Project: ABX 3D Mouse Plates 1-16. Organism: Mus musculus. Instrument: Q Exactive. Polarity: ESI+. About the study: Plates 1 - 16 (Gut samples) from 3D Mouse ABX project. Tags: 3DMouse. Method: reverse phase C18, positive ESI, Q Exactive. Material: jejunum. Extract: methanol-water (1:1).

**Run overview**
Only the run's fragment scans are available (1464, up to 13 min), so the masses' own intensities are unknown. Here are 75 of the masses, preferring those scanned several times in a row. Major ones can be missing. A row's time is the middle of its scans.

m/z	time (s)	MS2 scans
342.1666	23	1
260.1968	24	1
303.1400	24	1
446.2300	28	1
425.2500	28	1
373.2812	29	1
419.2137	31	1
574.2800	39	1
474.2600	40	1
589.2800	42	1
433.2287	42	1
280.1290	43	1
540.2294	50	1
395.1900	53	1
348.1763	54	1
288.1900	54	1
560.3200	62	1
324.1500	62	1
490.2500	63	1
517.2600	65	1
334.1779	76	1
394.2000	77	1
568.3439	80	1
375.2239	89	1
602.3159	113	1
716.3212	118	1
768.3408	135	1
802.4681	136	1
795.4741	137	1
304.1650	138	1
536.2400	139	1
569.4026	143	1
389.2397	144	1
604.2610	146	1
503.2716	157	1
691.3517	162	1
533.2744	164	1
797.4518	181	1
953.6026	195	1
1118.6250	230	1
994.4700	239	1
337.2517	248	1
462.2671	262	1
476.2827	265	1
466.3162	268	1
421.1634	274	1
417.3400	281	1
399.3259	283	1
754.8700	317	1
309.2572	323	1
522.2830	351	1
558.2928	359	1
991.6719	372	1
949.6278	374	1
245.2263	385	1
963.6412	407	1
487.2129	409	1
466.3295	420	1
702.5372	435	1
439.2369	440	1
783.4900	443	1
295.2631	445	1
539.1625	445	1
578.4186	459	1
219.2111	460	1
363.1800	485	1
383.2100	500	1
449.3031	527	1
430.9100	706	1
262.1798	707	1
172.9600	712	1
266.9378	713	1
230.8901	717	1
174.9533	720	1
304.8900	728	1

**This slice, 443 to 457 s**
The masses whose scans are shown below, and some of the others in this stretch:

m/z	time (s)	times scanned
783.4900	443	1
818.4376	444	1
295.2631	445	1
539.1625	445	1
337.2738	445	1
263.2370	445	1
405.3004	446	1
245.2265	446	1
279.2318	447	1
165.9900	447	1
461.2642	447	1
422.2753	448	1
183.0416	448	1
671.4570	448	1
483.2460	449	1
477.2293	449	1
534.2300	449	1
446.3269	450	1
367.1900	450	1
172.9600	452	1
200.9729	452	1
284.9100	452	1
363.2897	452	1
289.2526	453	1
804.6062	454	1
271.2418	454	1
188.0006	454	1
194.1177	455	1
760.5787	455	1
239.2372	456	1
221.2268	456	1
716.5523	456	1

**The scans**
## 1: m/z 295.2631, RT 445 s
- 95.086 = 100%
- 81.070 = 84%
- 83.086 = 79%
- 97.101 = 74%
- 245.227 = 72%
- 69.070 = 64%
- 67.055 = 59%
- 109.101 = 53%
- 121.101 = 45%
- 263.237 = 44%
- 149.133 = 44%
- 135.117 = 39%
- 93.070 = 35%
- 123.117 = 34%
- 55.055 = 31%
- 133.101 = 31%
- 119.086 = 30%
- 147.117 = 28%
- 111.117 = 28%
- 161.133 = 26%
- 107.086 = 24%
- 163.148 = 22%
A weak lead: FA 18:1;O methyl ester, C19H36O3, [M+H-H2O]+.
Peaks: 263.237 = C18H31O+ (loss of CH4O); 245.227 = C18H29+; 163.148 = C12H19+; 161.133 = C12H17+; 149.133 = C11H17+; 147.117 = C11H15+; 135.117 = C10H15+; 133.101 = C10H13+; 123.117 = C9H15+; 121.101 = C9H13+; 119.086 = C9H11+; 111.117 = C8H15+; 109.101 = C8H13+; 107.086 = C8H11+; 97.101 = C7H13+; 95.086 = C7H11+; 93.070 = C7H9+; 83.086 = C6H11+; 81.070 = C6H9+; 69.070 = C5H9+; 67.055 = C5H7+; 55.055 = C4H7+

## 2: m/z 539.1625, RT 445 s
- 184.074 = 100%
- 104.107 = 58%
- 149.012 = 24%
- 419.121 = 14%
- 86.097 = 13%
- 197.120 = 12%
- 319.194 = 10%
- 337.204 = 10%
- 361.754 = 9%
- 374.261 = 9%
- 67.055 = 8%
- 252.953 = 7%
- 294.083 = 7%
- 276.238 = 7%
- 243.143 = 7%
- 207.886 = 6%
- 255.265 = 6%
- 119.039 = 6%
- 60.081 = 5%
Low-mass fragments fit 104.107 C5H14NO+, 86.097 C5H12N+, 67.055 C5H7+, 60.081 C3H10N+. Commonly read as 104.107 (choline), though other structures fit. No formula scored well. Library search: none.

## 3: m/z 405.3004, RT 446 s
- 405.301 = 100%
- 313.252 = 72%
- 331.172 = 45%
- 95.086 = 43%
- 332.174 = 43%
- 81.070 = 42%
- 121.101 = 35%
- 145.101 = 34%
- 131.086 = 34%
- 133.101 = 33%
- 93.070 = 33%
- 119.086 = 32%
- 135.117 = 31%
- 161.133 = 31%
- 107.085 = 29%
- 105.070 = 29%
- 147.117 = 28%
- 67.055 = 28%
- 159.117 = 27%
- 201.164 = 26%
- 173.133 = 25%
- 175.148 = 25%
Likely formula C25H40O4 ([M+H]+, ion C25H41O4+). Likely class: Glycerolipids.
Peaks: 405.301 = precursor; 313.252 = C22H33O+ (loss of C3H8O3); 201.164 = C15H21+; 175.148 = C13H19+; 173.133 = C13H17+; 161.133 = C12H17+; 159.117 = C12H15+; 147.117 = C11H15+; 145.101 = C11H13+; 135.117 = C10H15+; 133.101 = C10H13+; 131.086 = C10H11+; 121.101 = C9H13+; 119.086 = C9H11+; 107.085 = C8H11+; 105.070 = C8H9+; 95.086 = C7H11+; 93.070 = C7H9+; 81.070 = C6H9+; 67.055 = C5H7+

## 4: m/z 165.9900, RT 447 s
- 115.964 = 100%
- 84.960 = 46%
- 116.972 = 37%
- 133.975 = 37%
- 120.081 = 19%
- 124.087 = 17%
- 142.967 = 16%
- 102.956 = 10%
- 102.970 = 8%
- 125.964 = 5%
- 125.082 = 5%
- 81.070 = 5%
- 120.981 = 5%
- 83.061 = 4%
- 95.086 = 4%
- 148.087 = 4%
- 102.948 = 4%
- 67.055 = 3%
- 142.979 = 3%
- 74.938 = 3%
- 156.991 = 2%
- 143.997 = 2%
Likely inorganic or metal-containing ion. A better scan would help confirm this.

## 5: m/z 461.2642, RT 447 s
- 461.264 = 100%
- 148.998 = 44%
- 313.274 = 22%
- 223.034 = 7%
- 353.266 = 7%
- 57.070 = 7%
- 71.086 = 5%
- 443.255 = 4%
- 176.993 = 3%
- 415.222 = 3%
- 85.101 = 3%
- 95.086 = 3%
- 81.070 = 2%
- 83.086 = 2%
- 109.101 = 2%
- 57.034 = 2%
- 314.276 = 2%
Tentatively CCCCCCCCCCCCCCCC(=O)OCC(O)COP(=O)(O)OCC or a related isomer (C21H43O7P, [M+Na]+). Likely class: Glycerophospholipids.
Peaks: 461.264 = precursor; 443.255 = C21H41NaO6P+ (loss of H2O); 415.222 = C19H37NaO6P+ (loss of C2H6O); 353.266 = C19H38NaO4+; 313.274 = C19H37O3+; 223.034 = C5H13NaO6P+; 176.993 = C3H7NaO5P+; 148.998 = C2H7NaO4P+; 109.101 = C8H13+; 95.086 = C7H11+; 85.101 = C6H13+; 83.086 = C6H11+; 81.070 = C6H9+; 71.086 = C5H11+; 57.070 = C4H9+

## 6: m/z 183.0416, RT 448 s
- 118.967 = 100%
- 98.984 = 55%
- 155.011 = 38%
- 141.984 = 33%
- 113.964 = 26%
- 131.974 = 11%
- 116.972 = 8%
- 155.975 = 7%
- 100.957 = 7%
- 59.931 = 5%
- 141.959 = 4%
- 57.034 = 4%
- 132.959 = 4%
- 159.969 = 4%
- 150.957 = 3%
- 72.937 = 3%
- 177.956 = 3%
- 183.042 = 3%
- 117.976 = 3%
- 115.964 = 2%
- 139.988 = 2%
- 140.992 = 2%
Likely formula C5H11O5P ([M+H]+, ion C5H12O5P+). Some main peaks are unassigned, so the spectrum may be mixed.

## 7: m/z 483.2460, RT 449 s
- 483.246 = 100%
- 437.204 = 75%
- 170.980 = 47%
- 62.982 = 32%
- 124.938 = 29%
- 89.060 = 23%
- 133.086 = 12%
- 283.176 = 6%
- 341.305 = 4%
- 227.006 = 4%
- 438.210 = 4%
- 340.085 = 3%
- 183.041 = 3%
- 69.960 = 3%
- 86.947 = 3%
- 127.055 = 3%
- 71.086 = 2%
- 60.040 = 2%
Elutes with scan 5, and together they fit one molecule, C21H43O7P, as [M+Na]+ there and [M+2Na-H]+ here. From this scan alone: Precursor loses C2H6O to 437.204. Low-mass fragments fit 133.086 C6H13O3+, 89.060 C4H9O2+. Commonly read as 133.086 (polyethylene glycol unit), 89.060 (polyethylene glycol unit), though other structures fit. No formula scored well. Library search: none.

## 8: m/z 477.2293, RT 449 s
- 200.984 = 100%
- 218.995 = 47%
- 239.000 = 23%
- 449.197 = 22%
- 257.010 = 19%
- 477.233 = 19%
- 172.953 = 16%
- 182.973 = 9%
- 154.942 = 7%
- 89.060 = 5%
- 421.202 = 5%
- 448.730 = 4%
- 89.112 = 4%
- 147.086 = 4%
Precursor loses C2H4 to 449.197. Low-mass fragments fit 89.060 C4H9O2+. No formula scored well. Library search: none.

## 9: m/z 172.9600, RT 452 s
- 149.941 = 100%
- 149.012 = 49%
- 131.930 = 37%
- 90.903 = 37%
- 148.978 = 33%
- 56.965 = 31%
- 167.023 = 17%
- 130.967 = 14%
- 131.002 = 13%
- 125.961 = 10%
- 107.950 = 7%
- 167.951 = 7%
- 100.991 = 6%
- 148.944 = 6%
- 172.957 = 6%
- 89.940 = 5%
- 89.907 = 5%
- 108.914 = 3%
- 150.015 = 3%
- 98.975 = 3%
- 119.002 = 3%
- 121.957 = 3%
Likely inorganic or metal-containing ion.

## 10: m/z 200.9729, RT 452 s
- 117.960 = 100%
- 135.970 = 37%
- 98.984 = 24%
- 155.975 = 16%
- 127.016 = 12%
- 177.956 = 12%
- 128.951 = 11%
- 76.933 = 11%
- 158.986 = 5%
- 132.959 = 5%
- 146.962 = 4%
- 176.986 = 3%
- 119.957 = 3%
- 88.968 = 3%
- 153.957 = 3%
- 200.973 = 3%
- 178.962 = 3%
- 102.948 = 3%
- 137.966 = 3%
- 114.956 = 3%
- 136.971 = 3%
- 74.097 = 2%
Likely inorganic or metal-containing ion.

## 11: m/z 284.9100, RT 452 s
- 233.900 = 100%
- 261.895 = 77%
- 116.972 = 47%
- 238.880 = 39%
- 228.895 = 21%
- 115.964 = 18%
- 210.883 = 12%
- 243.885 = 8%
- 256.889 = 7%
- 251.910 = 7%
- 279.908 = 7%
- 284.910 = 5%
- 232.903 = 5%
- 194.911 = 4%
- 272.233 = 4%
Likely inorganic or metal-containing ion.

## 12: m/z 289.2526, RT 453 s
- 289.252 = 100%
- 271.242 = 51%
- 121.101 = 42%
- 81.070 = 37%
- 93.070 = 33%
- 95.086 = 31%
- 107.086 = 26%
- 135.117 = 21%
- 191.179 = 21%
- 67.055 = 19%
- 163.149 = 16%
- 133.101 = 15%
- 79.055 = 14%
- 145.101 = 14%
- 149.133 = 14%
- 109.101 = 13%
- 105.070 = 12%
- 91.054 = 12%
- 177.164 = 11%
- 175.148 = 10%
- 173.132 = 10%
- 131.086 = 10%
Likely formula C20H34O2 ([M+H-H2O]+, ion C20H33O+).
Peaks: 289.252 = precursor; 271.242 = C20H31+ (loss of H2O); 191.179 = C14H23+ (loss of C6H10O); 177.164 = C13H21+; 175.148 = C13H19+; 173.132 = C13H17+; 163.149 = C12H19+; 149.133 = C11H17+; 145.101 = C11H13+; 135.117 = C10H15+; 133.101 = C10H13+; 131.086 = C10H11+; 121.101 = C9H13+; 109.101 = C8H13+; 107.086 = C8H11+; 105.070 = C8H9+; 95.086 = C7H11+; 93.070 = C7H9+; 91.054 = C7H7+; 81.070 = C6H9+; 79.055 = C6H7+; 67.055 = C5H7+

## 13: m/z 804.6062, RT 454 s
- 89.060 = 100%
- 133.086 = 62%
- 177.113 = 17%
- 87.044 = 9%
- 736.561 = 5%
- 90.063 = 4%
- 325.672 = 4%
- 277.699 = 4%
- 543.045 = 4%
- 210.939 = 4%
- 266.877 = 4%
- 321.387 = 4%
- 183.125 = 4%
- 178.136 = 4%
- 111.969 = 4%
Low-mass fragments fit 133.086 C6H13O3+, 89.060 C4H9O2+, 87.044 C4H7O2+. Commonly read as 133.086 (polyethylene glycol unit), 89.060 (polyethylene glycol unit), though other structures fit. No formula scored well. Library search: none.

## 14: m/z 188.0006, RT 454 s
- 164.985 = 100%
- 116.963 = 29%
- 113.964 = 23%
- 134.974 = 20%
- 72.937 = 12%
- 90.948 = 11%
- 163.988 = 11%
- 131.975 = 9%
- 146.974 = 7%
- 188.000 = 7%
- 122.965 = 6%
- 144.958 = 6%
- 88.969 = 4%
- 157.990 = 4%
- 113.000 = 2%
Likely inorganic or metal-containing ion.

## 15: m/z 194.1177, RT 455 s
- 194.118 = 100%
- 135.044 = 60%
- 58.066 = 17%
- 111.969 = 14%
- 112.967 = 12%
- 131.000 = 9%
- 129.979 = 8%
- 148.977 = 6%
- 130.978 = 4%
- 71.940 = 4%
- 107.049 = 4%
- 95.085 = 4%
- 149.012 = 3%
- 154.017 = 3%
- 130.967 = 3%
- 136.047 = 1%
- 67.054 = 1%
Likely formula C11H16NO2 ([M]+, ion C11H16NO2+).
Peaks: 194.118 = precursor; 135.044 = C8H7O2+ (loss of C3H9N); 107.049 = C7H7O+ (loss of C4H9NO); 95.085 = C7H11+ (loss of C4H5NO2); 58.066 = C3H8N+
Possible structures for C11H16NO2 [M]+ (probability): (4-carboxyphenyl)methyl-trimethylazanium, C[N+](C)(C)Cc1ccc(C(=O)O)cc1: 0.50; other: 0.50

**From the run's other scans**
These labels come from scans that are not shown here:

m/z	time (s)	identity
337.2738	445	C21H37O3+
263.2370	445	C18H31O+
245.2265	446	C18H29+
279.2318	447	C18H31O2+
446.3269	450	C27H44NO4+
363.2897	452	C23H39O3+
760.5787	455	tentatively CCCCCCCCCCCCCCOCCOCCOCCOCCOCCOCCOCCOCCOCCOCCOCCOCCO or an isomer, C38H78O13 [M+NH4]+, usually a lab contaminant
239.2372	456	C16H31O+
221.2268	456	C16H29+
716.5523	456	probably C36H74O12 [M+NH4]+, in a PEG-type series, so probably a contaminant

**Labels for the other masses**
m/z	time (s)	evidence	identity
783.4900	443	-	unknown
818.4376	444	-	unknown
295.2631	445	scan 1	tentatively FA 18:1;O methyl ester, C19H36O3 [M+H-H2O]+
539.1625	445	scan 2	unknown
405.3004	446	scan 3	probably C25H40O4 [M+H]+
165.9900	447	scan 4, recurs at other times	probably an inorganic or metal-containing ion (perhaps background, or a peak's tail)
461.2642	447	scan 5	tentatively CCCCCCCCCCCCCCCC(=O)OCC(O)COP(=O)(O)OCC or an isomer, C21H43O7P [M+Na]+
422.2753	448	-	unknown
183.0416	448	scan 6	probably C5H11O5P [M+H]+ (the spectrum may be mixed)
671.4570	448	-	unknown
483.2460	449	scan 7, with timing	probably [M+2Na-H]+ of the molecule that gives 461.2642 (tentatively CCCCCCCCCCCCCCCC(=O)OCC(O)COP(=O)(O)OCC or an isomer)
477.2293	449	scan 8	unknown
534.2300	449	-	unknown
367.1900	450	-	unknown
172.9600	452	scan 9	probably an inorganic or metal-containing ion
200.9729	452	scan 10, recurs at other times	probably an inorganic or metal-containing ion (perhaps background, or a peak's tail)
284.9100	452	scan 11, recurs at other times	probably an inorganic or metal-containing ion (perhaps background, or a peak's tail)
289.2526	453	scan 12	probably C20H34O2 [M+H-H2O]+
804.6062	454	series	probably a PEG-type polymer or detergent, in a series with steps of C2H4O
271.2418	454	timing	probably [M+H-2H2O]+ of the molecule that gives 289.2526 (C20H34O2)
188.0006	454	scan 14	probably an inorganic or metal-containing ion
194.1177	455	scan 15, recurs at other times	probably C11H16NO2 [M]+ (perhaps background, or a peak's tail)

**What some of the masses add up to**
- At 447 s, 2 masses probably come from one molecule, tentatively CCCCCCCCCCCCCCCC(=O)OCC(O)COP(=O)(O)OCC or an isomer (C21H43O7P): 461.2642 [M+Na]+ and 483.2460 [M+2Na-H]+.
- At 453 s, 2 masses probably come from one molecule, C20H34O2: 289.2526 [M+H-H2O]+ and 271.2418 [M+H-2H2O]+.